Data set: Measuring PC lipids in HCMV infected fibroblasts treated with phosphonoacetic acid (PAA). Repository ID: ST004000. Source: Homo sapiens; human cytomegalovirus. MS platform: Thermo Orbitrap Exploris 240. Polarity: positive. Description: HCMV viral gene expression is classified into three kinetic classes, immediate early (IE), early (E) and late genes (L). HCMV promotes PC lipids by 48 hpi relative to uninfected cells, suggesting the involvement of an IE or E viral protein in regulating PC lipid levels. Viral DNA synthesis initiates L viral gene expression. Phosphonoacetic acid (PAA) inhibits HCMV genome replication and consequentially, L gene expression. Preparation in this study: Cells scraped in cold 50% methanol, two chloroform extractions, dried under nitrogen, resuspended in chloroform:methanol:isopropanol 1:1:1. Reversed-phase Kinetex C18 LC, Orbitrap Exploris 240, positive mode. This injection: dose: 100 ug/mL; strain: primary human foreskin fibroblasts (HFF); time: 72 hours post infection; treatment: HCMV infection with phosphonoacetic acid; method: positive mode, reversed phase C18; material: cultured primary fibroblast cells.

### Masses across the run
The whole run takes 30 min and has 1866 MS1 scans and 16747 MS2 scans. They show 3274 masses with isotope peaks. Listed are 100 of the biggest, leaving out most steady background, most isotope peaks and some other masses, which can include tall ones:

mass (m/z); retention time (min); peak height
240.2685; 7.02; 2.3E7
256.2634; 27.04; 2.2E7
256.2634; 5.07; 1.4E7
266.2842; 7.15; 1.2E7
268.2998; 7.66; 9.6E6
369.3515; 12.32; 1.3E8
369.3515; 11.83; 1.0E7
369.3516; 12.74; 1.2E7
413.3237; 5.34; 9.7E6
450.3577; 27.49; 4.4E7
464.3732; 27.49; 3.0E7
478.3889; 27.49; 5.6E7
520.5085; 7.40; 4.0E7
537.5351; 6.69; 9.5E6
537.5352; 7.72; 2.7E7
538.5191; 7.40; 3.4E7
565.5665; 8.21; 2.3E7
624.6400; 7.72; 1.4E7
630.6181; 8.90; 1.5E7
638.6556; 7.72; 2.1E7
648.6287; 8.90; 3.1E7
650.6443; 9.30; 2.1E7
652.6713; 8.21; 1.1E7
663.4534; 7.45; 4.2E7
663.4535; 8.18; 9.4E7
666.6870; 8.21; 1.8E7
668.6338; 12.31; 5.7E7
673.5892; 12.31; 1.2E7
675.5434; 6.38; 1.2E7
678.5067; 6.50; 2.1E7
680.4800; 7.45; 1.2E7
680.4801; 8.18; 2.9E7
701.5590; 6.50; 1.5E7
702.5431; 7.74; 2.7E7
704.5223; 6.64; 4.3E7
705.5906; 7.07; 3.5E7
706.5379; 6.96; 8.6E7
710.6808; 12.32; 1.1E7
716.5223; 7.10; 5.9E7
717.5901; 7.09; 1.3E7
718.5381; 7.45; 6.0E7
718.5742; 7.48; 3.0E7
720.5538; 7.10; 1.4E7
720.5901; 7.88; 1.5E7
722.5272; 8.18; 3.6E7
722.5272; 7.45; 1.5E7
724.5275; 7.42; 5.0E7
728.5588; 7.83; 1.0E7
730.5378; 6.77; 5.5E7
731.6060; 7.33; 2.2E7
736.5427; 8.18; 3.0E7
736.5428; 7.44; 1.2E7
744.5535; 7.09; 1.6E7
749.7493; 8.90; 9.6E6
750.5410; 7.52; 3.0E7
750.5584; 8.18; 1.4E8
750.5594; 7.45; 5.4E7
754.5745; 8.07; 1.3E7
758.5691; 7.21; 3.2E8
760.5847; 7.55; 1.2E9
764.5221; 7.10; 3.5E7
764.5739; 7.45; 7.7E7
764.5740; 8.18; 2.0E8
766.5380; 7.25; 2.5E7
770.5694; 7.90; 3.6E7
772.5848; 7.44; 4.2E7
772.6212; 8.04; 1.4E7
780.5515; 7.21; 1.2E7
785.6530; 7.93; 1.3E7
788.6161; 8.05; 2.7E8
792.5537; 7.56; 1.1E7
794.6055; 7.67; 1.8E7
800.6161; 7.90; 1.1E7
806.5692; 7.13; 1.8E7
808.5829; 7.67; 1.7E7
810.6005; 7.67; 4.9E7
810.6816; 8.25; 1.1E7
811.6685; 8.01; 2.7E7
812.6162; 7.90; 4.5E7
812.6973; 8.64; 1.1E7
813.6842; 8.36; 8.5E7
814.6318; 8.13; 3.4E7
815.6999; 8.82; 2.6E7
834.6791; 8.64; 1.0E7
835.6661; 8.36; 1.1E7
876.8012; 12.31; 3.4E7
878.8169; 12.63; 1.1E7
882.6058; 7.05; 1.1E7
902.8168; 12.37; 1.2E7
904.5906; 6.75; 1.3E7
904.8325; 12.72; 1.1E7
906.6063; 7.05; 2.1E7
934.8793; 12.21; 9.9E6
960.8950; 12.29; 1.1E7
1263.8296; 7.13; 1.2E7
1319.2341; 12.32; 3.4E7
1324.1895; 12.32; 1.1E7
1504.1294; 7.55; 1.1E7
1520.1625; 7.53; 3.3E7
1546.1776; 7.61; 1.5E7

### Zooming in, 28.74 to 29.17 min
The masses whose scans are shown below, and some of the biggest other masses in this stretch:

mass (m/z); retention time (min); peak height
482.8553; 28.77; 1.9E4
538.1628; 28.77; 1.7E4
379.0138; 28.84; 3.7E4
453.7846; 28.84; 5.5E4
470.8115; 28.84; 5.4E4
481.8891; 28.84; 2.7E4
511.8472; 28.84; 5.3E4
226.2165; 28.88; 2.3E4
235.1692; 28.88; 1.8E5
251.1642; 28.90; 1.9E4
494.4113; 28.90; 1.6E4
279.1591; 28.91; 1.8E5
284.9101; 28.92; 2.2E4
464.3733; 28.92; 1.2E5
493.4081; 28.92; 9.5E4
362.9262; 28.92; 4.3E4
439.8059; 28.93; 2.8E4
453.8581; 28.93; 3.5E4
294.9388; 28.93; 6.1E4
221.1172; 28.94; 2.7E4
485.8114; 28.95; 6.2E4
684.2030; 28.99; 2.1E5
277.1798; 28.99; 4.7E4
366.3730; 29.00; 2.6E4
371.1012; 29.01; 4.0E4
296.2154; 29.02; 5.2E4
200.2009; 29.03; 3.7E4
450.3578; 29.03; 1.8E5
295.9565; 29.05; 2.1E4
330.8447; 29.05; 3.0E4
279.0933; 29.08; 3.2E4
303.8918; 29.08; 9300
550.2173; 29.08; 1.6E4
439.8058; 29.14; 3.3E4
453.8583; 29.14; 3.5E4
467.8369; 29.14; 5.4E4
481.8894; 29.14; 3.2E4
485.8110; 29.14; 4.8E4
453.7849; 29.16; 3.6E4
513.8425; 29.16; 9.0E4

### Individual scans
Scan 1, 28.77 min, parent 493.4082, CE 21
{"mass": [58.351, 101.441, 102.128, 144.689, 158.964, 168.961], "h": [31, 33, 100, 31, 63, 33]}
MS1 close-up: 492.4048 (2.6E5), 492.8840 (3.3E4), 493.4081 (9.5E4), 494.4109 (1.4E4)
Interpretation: Ion formula probably C30H54NO4+. The selected precursor is its M+1 isotope peak.

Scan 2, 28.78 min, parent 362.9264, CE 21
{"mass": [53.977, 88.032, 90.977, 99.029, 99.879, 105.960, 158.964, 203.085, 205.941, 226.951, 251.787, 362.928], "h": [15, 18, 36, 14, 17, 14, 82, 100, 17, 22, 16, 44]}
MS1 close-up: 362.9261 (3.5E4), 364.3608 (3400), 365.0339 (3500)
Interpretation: Likely salt cluster ion. Confidence 0.86.

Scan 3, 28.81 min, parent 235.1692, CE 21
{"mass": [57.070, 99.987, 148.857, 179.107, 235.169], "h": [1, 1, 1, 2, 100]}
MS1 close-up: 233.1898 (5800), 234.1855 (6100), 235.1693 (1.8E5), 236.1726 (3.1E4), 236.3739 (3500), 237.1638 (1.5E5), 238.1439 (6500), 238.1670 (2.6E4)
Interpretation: Likely formula C15H22O2 ([M+H]+, ion C15H23O2+). Confidence 0.72.
Peak formulas, by exact mass: m/z 235.169 C15H23O2+ precursor; m/z 179.107 C11H15O2+; m/z 57.070 C4H9+
Ranked candidates for C15H22O2 [M+H]+: 0.26 3,5-Di-tert-butylsalicylaldehyde, CC(C)(C)c1cc(C=O)c(O)c(C(C)(C)C)c1; 0.08 3,5-Ditert-butyl-4-hydroxybenzaldehyde, CC(C)(C)c1cc(C=O)cc(C(C)(C)C)c1O; 0.66 none of these

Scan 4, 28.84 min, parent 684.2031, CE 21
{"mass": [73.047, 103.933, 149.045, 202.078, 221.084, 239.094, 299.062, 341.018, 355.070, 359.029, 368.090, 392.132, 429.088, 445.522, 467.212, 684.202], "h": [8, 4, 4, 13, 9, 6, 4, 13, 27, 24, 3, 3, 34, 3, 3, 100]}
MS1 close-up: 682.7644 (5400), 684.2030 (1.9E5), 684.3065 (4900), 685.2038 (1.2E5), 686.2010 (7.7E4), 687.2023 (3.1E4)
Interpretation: Likely siloxane background ion. Confidence 0.95.

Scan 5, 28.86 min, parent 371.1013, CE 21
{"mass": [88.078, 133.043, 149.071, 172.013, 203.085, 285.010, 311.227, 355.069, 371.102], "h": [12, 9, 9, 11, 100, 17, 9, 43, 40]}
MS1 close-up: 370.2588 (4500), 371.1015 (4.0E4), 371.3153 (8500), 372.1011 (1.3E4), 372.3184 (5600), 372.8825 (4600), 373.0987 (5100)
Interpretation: Likely siloxane background ion. Confidence 0.95.

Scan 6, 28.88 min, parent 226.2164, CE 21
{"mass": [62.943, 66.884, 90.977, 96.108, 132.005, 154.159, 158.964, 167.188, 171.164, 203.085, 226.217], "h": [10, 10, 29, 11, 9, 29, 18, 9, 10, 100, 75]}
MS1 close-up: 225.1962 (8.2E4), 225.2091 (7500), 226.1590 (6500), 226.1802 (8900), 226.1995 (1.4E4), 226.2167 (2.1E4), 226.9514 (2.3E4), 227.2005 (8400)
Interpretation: Ion formula probably C14H28NO+. This scan alone may not settle the call. The spectrum may be mixed.

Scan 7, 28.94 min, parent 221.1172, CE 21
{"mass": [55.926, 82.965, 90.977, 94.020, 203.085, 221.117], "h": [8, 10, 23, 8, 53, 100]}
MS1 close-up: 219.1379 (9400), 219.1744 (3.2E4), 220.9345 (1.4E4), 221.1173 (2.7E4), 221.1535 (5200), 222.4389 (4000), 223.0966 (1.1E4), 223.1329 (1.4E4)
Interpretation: Ion formula probably C13H17O3+. Possibly formed in the source.

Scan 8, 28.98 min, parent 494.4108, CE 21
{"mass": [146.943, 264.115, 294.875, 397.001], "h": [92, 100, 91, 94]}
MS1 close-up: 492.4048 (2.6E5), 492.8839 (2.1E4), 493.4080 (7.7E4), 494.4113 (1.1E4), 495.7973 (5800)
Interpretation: Ion formula probably C30H54NO4+. The selected precursor is its M+2 isotope peak.

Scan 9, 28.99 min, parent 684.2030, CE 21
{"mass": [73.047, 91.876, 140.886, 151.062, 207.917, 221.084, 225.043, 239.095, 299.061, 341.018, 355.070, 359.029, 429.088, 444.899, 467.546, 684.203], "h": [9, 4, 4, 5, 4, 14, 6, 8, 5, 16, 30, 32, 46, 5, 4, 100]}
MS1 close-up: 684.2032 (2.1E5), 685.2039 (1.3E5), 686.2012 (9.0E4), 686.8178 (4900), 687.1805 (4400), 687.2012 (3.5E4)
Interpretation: Likely siloxane background ion. Confidence 0.95.

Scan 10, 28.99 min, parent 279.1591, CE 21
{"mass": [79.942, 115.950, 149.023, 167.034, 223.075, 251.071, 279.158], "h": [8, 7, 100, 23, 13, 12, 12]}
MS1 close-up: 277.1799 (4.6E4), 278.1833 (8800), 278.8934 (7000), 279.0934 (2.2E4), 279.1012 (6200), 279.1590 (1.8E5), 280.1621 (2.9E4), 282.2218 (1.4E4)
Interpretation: Tentatively MEHP, CCCCC(CC)COC(=O)c1ccccc1C(=O)O (C16H22O4, [M+H]+). Confidence 0.64. Class: Benzene and substituted derivatives.
Peak formulas, by exact mass: m/z 279.158 C16H23O4+ precursor; m/z 167.034 C8H7O4+; m/z 149.023 C8H5O3+
Ranked candidates for C16H22O4 [M+H]+: 0.64 MEHP, CCCCC(CC)COC(=O)c1ccccc1C(=O)O; 0.04 Octyl hydrogen phthalate, CCCCCCCCOC(=O)c1ccccc1C(=O)O; 0.32 none of these

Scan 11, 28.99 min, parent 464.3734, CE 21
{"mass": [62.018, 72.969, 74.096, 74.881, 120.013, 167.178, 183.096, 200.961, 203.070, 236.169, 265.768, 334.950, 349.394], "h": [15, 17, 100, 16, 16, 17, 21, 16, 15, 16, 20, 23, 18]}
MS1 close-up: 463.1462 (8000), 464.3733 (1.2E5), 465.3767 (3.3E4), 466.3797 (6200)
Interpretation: Ion formula probably C28H50NO4+. Much of the strong signal is not assigned to this ion.

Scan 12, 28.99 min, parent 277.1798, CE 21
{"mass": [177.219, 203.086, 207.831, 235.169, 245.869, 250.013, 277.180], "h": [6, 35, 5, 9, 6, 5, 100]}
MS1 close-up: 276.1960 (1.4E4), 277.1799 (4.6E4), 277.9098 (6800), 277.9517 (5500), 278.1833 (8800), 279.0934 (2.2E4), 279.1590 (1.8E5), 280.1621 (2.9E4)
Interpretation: Ion formula probably C17H25O3+. This scan alone may not settle the call.

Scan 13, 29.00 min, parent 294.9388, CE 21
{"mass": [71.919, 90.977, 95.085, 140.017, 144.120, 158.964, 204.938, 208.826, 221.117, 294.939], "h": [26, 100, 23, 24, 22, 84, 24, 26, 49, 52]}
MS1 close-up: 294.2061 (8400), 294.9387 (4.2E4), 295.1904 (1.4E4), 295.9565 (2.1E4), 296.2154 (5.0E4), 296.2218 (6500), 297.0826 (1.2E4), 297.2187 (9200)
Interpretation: Likely salt cluster ion. Confidence 0.96.

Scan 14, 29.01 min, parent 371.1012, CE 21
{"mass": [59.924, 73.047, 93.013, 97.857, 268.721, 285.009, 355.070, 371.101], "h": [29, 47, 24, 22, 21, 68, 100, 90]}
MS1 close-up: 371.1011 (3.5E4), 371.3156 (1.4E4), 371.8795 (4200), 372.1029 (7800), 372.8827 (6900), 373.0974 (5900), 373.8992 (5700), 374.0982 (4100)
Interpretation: Likely siloxane background ion. Confidence 0.95.

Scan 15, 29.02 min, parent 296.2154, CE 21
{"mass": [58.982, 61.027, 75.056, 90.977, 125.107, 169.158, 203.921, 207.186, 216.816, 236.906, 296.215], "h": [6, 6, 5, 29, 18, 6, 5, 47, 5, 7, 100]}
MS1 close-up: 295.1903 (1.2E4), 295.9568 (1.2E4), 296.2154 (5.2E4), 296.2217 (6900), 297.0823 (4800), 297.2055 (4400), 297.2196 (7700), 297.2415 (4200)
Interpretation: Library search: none. No confident formula.

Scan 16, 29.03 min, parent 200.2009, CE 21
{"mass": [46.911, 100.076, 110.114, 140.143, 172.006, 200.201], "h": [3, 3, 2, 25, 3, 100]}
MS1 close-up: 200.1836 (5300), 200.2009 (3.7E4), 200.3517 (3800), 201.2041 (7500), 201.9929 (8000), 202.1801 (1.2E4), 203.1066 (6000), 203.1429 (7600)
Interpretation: Likely formula C12H25NO ([M+H]+, ion C12H26NO+). Confidence 0.78.
Peak formulas, by exact mass: m/z 200.201 C12H26NO+ precursor; m/z 140.143 C9H18N+; m/z 100.076 C5H10NO+

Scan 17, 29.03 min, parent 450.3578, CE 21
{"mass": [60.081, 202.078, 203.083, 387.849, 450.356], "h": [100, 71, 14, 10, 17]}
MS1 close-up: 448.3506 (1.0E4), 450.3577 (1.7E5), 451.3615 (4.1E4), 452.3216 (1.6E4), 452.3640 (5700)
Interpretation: Ion formula probably C27H48NO4+. This scan alone may not settle the call. Confidence 0.87.
Peak formulas, by exact mass: m/z 450.356 C27H48NO4+ precursor; m/z 60.081 C3H10N+

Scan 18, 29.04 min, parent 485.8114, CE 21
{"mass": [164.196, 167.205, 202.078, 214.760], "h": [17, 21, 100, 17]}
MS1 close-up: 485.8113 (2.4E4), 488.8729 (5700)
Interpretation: Likely inorganic or metal-containing ion. This scan alone may not settle the call. Confidence 0.78.

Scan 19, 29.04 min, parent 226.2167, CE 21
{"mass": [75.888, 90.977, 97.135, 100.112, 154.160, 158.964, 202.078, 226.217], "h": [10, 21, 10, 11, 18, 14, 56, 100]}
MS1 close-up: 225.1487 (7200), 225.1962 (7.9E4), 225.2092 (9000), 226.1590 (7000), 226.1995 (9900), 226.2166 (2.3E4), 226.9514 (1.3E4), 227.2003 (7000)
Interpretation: Ion formula probably C14H28NO+. This scan alone may not settle the call. The spectrum may be mixed.

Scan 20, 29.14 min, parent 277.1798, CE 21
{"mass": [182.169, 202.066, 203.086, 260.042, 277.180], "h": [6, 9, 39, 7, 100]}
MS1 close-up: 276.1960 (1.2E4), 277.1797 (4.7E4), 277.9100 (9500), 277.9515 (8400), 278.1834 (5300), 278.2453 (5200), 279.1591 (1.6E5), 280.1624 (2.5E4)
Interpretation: Ion formula probably C17H25O3+. This scan alone may not settle the call.

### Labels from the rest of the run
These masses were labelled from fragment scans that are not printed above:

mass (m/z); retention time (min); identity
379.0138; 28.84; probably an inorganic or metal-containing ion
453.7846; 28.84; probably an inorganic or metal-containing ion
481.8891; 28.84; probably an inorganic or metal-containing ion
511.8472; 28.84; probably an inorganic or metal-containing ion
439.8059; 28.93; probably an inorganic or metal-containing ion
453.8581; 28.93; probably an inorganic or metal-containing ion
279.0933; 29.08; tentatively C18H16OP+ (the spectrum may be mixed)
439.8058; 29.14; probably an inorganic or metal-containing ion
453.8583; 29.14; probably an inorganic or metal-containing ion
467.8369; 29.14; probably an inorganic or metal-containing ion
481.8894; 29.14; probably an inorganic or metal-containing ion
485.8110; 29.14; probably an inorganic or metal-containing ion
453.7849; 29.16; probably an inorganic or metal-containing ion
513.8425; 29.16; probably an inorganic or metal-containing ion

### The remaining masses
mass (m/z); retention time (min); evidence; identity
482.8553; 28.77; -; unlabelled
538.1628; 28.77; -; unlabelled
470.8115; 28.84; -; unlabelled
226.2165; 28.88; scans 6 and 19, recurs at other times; tentatively C14H28NO+ (the spectrum may be mixed) (perhaps background, or a peak's tail)
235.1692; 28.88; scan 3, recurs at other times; probably C15H22O2 [M+H]+ (perhaps background, or a peak's tail)
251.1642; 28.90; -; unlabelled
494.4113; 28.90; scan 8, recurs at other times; perhaps an isotope peak of C30H54NO4+ (perhaps background, or a peak's tail)
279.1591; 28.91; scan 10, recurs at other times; tentatively MEHP, C16H22O4 [M+H]+, usually a lab contaminant (perhaps background, or a peak's tail)
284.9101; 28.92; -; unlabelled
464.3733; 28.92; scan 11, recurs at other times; tentatively C28H50NO4+ (the spectrum may be mixed) (perhaps background, or a peak's tail)
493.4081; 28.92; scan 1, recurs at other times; perhaps an isotope peak of C30H54NO4+ (perhaps background, or a peak's tail)
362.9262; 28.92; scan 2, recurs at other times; probably a salt cluster ion (perhaps background, or a peak's tail)
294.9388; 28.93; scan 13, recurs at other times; probably a salt cluster ion (perhaps background, or a peak's tail)
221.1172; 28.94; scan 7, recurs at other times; tentatively C13H17O3+ (perhaps background, or a peak's tail)
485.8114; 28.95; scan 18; probably an inorganic or metal-containing ion
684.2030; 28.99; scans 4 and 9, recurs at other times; probably a siloxane background ion (perhaps background, or a peak's tail)
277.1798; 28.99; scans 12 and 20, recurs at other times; tentatively C17H25O3+ (perhaps background, or a peak's tail)
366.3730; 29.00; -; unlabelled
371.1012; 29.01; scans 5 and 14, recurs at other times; probably a siloxane background ion (perhaps background, or a peak's tail)
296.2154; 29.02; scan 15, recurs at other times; unlabelled (perhaps background, or a peak's tail)
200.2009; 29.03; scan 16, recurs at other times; probably C12H25NO [M+H]+ (perhaps background, or a peak's tail)
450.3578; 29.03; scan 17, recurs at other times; tentatively C27H48NO4+ (perhaps background, or a peak's tail)
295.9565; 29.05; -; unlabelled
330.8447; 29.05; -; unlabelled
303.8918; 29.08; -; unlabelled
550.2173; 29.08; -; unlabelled